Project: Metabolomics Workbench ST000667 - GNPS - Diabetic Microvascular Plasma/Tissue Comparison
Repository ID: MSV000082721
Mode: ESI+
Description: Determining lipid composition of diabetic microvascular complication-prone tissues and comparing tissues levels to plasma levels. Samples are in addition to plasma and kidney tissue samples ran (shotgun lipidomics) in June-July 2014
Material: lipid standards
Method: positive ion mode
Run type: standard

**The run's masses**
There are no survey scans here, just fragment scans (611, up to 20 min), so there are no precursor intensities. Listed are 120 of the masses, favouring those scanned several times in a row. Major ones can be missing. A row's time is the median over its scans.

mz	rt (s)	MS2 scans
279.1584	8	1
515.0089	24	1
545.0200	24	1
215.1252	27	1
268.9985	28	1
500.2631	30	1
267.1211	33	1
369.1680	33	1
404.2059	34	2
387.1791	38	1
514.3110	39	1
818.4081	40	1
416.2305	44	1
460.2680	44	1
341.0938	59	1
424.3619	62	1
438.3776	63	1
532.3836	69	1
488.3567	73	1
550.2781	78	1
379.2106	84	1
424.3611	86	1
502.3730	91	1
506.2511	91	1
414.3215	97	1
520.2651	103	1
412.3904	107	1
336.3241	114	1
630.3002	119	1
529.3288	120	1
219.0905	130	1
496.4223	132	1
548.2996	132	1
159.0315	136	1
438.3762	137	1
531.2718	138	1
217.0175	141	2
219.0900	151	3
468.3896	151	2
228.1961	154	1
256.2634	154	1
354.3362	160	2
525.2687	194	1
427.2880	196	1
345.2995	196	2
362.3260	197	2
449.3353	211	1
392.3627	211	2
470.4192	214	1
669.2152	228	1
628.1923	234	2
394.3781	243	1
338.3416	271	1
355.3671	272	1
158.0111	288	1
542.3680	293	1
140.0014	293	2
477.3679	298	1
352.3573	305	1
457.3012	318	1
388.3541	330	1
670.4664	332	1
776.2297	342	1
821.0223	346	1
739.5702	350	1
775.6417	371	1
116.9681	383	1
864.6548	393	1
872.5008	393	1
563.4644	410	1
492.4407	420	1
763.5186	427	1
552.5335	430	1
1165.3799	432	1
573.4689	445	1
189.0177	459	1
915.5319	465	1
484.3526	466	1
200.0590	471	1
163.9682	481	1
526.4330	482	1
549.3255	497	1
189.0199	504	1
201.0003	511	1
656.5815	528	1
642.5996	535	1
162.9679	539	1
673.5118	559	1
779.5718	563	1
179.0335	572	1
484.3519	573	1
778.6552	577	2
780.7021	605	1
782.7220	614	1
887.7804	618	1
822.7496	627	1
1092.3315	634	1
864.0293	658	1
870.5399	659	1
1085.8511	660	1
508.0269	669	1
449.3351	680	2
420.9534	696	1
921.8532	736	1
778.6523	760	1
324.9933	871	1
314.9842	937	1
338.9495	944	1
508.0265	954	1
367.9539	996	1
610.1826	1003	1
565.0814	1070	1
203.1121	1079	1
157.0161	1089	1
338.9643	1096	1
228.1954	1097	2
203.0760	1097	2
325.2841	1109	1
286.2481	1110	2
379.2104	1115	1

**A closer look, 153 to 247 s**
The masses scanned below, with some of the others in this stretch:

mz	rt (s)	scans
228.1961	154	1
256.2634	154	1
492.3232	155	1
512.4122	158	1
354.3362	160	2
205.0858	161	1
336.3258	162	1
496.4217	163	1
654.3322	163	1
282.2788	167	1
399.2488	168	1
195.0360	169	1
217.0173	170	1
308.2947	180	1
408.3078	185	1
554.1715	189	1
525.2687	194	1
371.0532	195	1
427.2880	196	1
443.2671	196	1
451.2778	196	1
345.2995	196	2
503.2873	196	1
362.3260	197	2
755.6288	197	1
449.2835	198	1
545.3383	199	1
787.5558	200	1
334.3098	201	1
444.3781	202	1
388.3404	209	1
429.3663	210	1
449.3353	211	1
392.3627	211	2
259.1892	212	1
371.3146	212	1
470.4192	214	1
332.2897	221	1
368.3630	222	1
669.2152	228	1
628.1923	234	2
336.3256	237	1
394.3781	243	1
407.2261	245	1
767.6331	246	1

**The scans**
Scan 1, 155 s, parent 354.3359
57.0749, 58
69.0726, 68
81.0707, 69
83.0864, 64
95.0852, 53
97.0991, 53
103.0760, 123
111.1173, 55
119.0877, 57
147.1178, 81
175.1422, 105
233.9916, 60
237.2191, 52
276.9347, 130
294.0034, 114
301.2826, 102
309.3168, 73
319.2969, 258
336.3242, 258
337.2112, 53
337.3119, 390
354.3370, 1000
Ion formula C22H44NO2+; adduct and structure open. Confidence 0.99.
Assigned peaks: 81.0707 = C6H9+; 83.0864 = C6H11+; 95.0852 = C7H11+; 103.0760 = C5H11O2+; 111.1173 = C8H15+; 147.1178 = C11H15+; 309.3168 = C21H41O+; 336.3242 = C22H42NO+; 337.3119 = C22H41O2+; 354.3370 = precursor

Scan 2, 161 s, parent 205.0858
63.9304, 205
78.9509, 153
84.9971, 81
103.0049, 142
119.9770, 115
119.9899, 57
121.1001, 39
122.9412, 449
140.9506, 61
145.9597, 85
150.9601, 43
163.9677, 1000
Likely inorganic or metal-containing ion. Confidence 0.80.

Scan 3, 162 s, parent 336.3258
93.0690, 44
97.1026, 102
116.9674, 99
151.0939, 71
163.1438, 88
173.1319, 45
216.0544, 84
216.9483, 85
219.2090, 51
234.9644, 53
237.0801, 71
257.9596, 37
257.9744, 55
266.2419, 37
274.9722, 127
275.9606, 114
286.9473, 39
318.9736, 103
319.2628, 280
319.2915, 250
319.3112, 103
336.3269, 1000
Ion formula probably C22H42NO+. A better scan would help confirm this.

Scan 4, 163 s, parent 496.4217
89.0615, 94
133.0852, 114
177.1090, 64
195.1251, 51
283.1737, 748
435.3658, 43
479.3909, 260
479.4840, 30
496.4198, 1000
C26H58NO7+; most likely C26H54O7 as [M+NH4]+. No structure assigned. Confidence 0.98. Class: Organooxygen compounds.
Assigned peaks: 283.1737 = C12H27O7+; 435.3658 = C24H51O6+; 479.3909 = C26H55O7+; 496.4198 = precursor

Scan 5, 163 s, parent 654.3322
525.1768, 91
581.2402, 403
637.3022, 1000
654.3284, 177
Ion formula probably C33H54NO8P2+. Confidence 0.51.
Ranked candidates for C33H50O8P2 [M+NH4]+: 0.38 CC(C)(C)c1ccc(OP2(=O)OCC3(CO2)COP(=O)(Oc2ccc(C(C)(C)C)cc2C(C)(C)C)OC3)c(C(C)(C)C)c1; 0.62 other
Assigned peaks: 525.1768 = C25H35O8P2+; 581.2402 = C29H43O8P2+; 637.3022 = C33H51O8P2+; 654.3284 = precursor

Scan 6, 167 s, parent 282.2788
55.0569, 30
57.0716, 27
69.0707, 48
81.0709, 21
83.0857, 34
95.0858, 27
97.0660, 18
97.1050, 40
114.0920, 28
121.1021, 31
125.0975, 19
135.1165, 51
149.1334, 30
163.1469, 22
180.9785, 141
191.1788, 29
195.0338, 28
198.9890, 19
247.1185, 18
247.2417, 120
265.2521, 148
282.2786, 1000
Tentatively the lipid FA 18:1 amide (C18H35NO, [M+H]+). Confidence 0.54.
Assigned peaks: 69.0707 = C5H9+; 81.0709 = C6H9+; 83.0857 = C6H11+; 95.0858 = C7H11+; 114.0920 = C6H12NO+; 121.1021 = C9H13+; 135.1165 = C10H15+; 149.1334 = C11H17+; 247.2417 = C18H31+; 265.2521 = C18H33O+; 282.2786 = precursor

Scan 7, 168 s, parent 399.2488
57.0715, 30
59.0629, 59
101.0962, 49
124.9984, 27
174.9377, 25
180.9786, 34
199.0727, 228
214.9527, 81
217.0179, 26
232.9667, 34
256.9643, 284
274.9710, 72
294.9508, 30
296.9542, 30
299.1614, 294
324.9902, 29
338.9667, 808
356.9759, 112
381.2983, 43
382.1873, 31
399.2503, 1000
Ion formula C18H40O7P+; adduct and structure open.

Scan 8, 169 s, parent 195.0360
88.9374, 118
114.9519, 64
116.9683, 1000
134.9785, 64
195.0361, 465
Likely inorganic or metal-containing ion. Confidence 0.80.

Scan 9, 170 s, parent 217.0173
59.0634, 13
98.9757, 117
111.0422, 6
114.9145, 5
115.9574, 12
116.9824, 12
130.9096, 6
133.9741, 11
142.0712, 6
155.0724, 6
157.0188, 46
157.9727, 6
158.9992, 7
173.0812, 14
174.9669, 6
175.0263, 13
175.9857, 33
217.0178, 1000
Likely metal adduct ion. Confidence 0.62.

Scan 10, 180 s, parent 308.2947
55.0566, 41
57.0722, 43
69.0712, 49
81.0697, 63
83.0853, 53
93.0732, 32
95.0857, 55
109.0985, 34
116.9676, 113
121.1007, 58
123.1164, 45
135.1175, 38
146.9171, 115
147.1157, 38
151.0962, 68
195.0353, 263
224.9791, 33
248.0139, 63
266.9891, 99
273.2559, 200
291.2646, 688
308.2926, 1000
Ion formula C20H38NO+; adduct and structure open. A better scan would help confirm this.

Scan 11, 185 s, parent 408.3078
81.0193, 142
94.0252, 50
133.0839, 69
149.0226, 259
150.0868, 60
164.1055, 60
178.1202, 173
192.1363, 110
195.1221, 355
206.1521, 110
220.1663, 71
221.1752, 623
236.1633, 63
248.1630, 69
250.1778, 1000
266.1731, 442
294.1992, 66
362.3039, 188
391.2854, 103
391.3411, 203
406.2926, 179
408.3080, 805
Ion formula probably C24H42NO4+. A better scan would help confirm this. Confidence 0.84.
Assigned peaks: 149.0226 = C8H5O3+; 221.1752 = C11H25O4+; 236.1633 = C14H22NO2+; 248.1630 = C15H22NO2+; 266.1731 = C15H24NO3+; 362.3039 = C23H40NO2+; 391.2854 = C24H39O4+; 408.3080 = precursor

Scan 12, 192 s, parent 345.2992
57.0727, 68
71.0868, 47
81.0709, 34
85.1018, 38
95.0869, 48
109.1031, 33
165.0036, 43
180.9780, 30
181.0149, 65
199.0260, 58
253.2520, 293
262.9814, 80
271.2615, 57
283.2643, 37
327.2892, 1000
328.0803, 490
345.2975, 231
Tentatively the lipid MG 17:0 (C20H40O4, [M+H]+). A better scan would help confirm this. Confidence 0.54.
Assigned peaks: 253.2520 = C17H33O+; 271.2615 = C17H35O2+; 327.2892 = C20H39O3+; 345.2975 = precursor

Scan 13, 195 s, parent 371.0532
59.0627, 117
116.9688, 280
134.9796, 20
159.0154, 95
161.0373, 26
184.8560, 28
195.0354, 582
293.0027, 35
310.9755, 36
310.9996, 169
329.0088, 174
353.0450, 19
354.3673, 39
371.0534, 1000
Likely metal adduct ion. A better scan would help confirm this. Confidence 0.75.

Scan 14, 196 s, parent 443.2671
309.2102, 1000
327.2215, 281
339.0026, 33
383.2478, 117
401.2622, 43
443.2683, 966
Precursor loses C2H4O2 to 383.2478. Formula candidates: C21H39N4O4S+ 0.13.

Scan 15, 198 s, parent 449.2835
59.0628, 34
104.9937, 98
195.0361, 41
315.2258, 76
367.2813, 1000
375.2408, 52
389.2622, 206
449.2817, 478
Precursor loses C2H4O2 to 389.2622. Formula candidates: C21H41N2O8+ 0.10.

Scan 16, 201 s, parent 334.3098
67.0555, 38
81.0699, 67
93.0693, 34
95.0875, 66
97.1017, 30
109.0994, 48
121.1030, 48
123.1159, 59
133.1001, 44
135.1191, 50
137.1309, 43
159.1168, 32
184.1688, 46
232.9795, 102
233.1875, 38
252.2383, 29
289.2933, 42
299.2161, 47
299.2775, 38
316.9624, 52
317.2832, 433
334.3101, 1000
Ion formula C22H40NO+; adduct and structure open. A better scan would help confirm this. Confidence 0.94.
Assigned peaks: 81.0699 = C6H9+; 93.0693 = C7H9+; 97.1017 = C7H13+; 123.1159 = C9H15+; 133.1001 = C10H13+; 159.1168 = C12H15+; 184.1688 = C11H22NO+; 317.2832 = C22H37O+; 334.3101 = precursor

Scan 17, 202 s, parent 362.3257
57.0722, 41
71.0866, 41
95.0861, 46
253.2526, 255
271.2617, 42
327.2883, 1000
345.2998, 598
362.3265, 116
Appears at about the same time as scan 12, and together they fit one molecule, C20H40O4, as [M+H]+ there and [M+NH4]+ here. Likely the lipid MG 17:0 (C20H40O4, [M+NH4]+). Confidence 0.83.
Assigned peaks: 71.0866 = C5H11+; 95.0861 = C7H11+; 253.2526 = C17H33O+; 271.2617 = C17H35O2+; 327.2883 = C20H39O3+; 345.2998 = C20H41O4+; 362.3265 = precursor

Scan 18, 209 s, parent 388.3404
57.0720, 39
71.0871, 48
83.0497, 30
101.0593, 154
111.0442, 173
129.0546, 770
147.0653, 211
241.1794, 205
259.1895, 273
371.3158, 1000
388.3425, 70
Ion formula C22H46NO4+; adduct and structure open. Confidence 1.00. Class: Fatty Acyls.
Assigned peaks: 101.0593 = C5H9O2+; 111.0442 = C6H7O2+; 129.0546 = C6H9O3+; 147.0653 = C6H11O4+; 259.1895 = C14H27O4+; 371.3158 = C22H43O4+; 388.3425 = precursor

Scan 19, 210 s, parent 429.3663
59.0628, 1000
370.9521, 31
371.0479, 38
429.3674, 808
Ion formula probably C24H49N2O4+. This ion alone may not settle the call. Much of the strong signal is not assigned to this ion.

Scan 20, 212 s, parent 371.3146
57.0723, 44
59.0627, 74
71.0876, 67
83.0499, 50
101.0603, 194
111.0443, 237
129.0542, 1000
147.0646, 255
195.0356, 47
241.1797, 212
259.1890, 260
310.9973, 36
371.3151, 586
Ion formula C22H43O4+; adduct and structure open. Confidence 1.00. Class: Fatty Acyls.
Assigned peaks: 83.0499 = C5H7O+; 101.0603 = C5H9O2+; 111.0443 = C6H7O2+; 129.0542 = C6H9O3+; 147.0646 = C6H11O4+; 241.1797 = C14H25O3+; 259.1890 = C14H27O4+; 371.3151 = precursor

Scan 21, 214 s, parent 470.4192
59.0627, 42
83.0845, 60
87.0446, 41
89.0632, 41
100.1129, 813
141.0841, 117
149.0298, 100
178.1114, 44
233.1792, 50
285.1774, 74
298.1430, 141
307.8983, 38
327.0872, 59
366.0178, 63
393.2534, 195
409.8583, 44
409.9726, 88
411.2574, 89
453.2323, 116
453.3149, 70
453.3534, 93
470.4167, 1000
Ion formula probably C28H56NO4+.

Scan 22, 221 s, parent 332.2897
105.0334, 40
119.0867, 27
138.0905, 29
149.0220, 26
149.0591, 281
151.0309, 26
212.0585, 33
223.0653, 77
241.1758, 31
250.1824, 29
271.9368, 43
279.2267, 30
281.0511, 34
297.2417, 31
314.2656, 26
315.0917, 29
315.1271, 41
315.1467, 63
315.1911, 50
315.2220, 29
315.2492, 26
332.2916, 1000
Ion formula probably C20H39NNaO+. This ion alone may not settle the call.

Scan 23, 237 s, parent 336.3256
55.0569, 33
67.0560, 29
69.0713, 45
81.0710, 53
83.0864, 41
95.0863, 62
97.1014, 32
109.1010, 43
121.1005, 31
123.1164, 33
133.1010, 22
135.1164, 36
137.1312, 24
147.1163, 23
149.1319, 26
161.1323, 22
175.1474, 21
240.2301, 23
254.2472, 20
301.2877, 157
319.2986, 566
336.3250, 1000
Ion formula C22H42NO+; adduct and structure open. Confidence 0.99.
Assigned peaks: 83.0864 = C6H11+; 95.0863 = C7H11+; 97.1014 = C7H13+; 109.1010 = C8H13+; 121.1005 = C9H13+; 123.1164 = C9H15+; 135.1164 = C10H15+; 147.1163 = C11H15+; 149.1319 = C11H17+; 301.2877 = C22H37+; 319.2986 = C22H39O+; 336.3250 = precursor

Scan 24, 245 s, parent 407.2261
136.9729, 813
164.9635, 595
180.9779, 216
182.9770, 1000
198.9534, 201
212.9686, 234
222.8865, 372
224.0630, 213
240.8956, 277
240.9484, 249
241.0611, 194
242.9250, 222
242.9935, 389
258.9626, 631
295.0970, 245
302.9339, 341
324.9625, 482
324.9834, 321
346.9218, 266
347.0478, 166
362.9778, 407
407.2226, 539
Ion formula probably C20H39O4S2+.

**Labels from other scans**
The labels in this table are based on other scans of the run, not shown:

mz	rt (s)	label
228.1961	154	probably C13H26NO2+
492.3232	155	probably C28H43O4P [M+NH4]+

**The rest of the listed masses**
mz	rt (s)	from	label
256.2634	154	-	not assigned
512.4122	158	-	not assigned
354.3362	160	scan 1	C22H44NO2+
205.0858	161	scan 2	probably an inorganic or metal-containing ion
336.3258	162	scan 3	tentatively C22H42NO+
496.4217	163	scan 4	probably C26H54O7 [M+NH4]+
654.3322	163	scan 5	tentatively C33H54NO8P2+
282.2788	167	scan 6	tentatively FA 18:1 amide, C18H35NO [M+H]+, usually a lab contaminant
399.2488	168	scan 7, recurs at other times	probably C18H40O7P+ (perhaps background, or a peak's tail)
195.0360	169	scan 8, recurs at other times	probably an inorganic or metal-containing ion (perhaps background, or a peak's tail)
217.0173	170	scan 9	probably a metal adduct ion
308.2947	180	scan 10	probably C20H38NO+
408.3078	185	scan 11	tentatively C24H42NO4+
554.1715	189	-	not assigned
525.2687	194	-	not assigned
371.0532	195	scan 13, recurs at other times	probably a metal adduct ion (perhaps background, or a peak's tail)
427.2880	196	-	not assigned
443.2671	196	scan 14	not assigned
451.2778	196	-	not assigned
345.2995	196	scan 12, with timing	probably [M+H]+ of the molecule that gives 362.3260 (likely MG 17:0)
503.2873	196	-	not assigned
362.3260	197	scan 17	likely MG 17:0, C20H40O4 [M+NH4]+
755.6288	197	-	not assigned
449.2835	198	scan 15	not assigned
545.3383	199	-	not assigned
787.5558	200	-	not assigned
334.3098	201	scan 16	probably C22H40NO+
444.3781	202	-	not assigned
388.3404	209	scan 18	C22H46NO4+
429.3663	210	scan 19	tentatively C24H49N2O4+ (the spectrum may be mixed)
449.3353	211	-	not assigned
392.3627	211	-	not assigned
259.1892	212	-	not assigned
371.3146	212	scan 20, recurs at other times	C22H43O4+ (perhaps background, or a peak's tail)
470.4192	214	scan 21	tentatively C28H56NO4+
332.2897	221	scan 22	tentatively C20H39NNaO+
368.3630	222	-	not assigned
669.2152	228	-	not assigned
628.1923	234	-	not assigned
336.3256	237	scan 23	C22H42NO+
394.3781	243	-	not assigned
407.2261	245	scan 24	tentatively C20H39O4S2+
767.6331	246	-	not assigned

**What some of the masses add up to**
- At 197 s, 2 masses probably come from one molecule, likely MG 17:0 (C20H40O4): 362.3260 [M+NH4]+ and 345.2995 [M+H]+.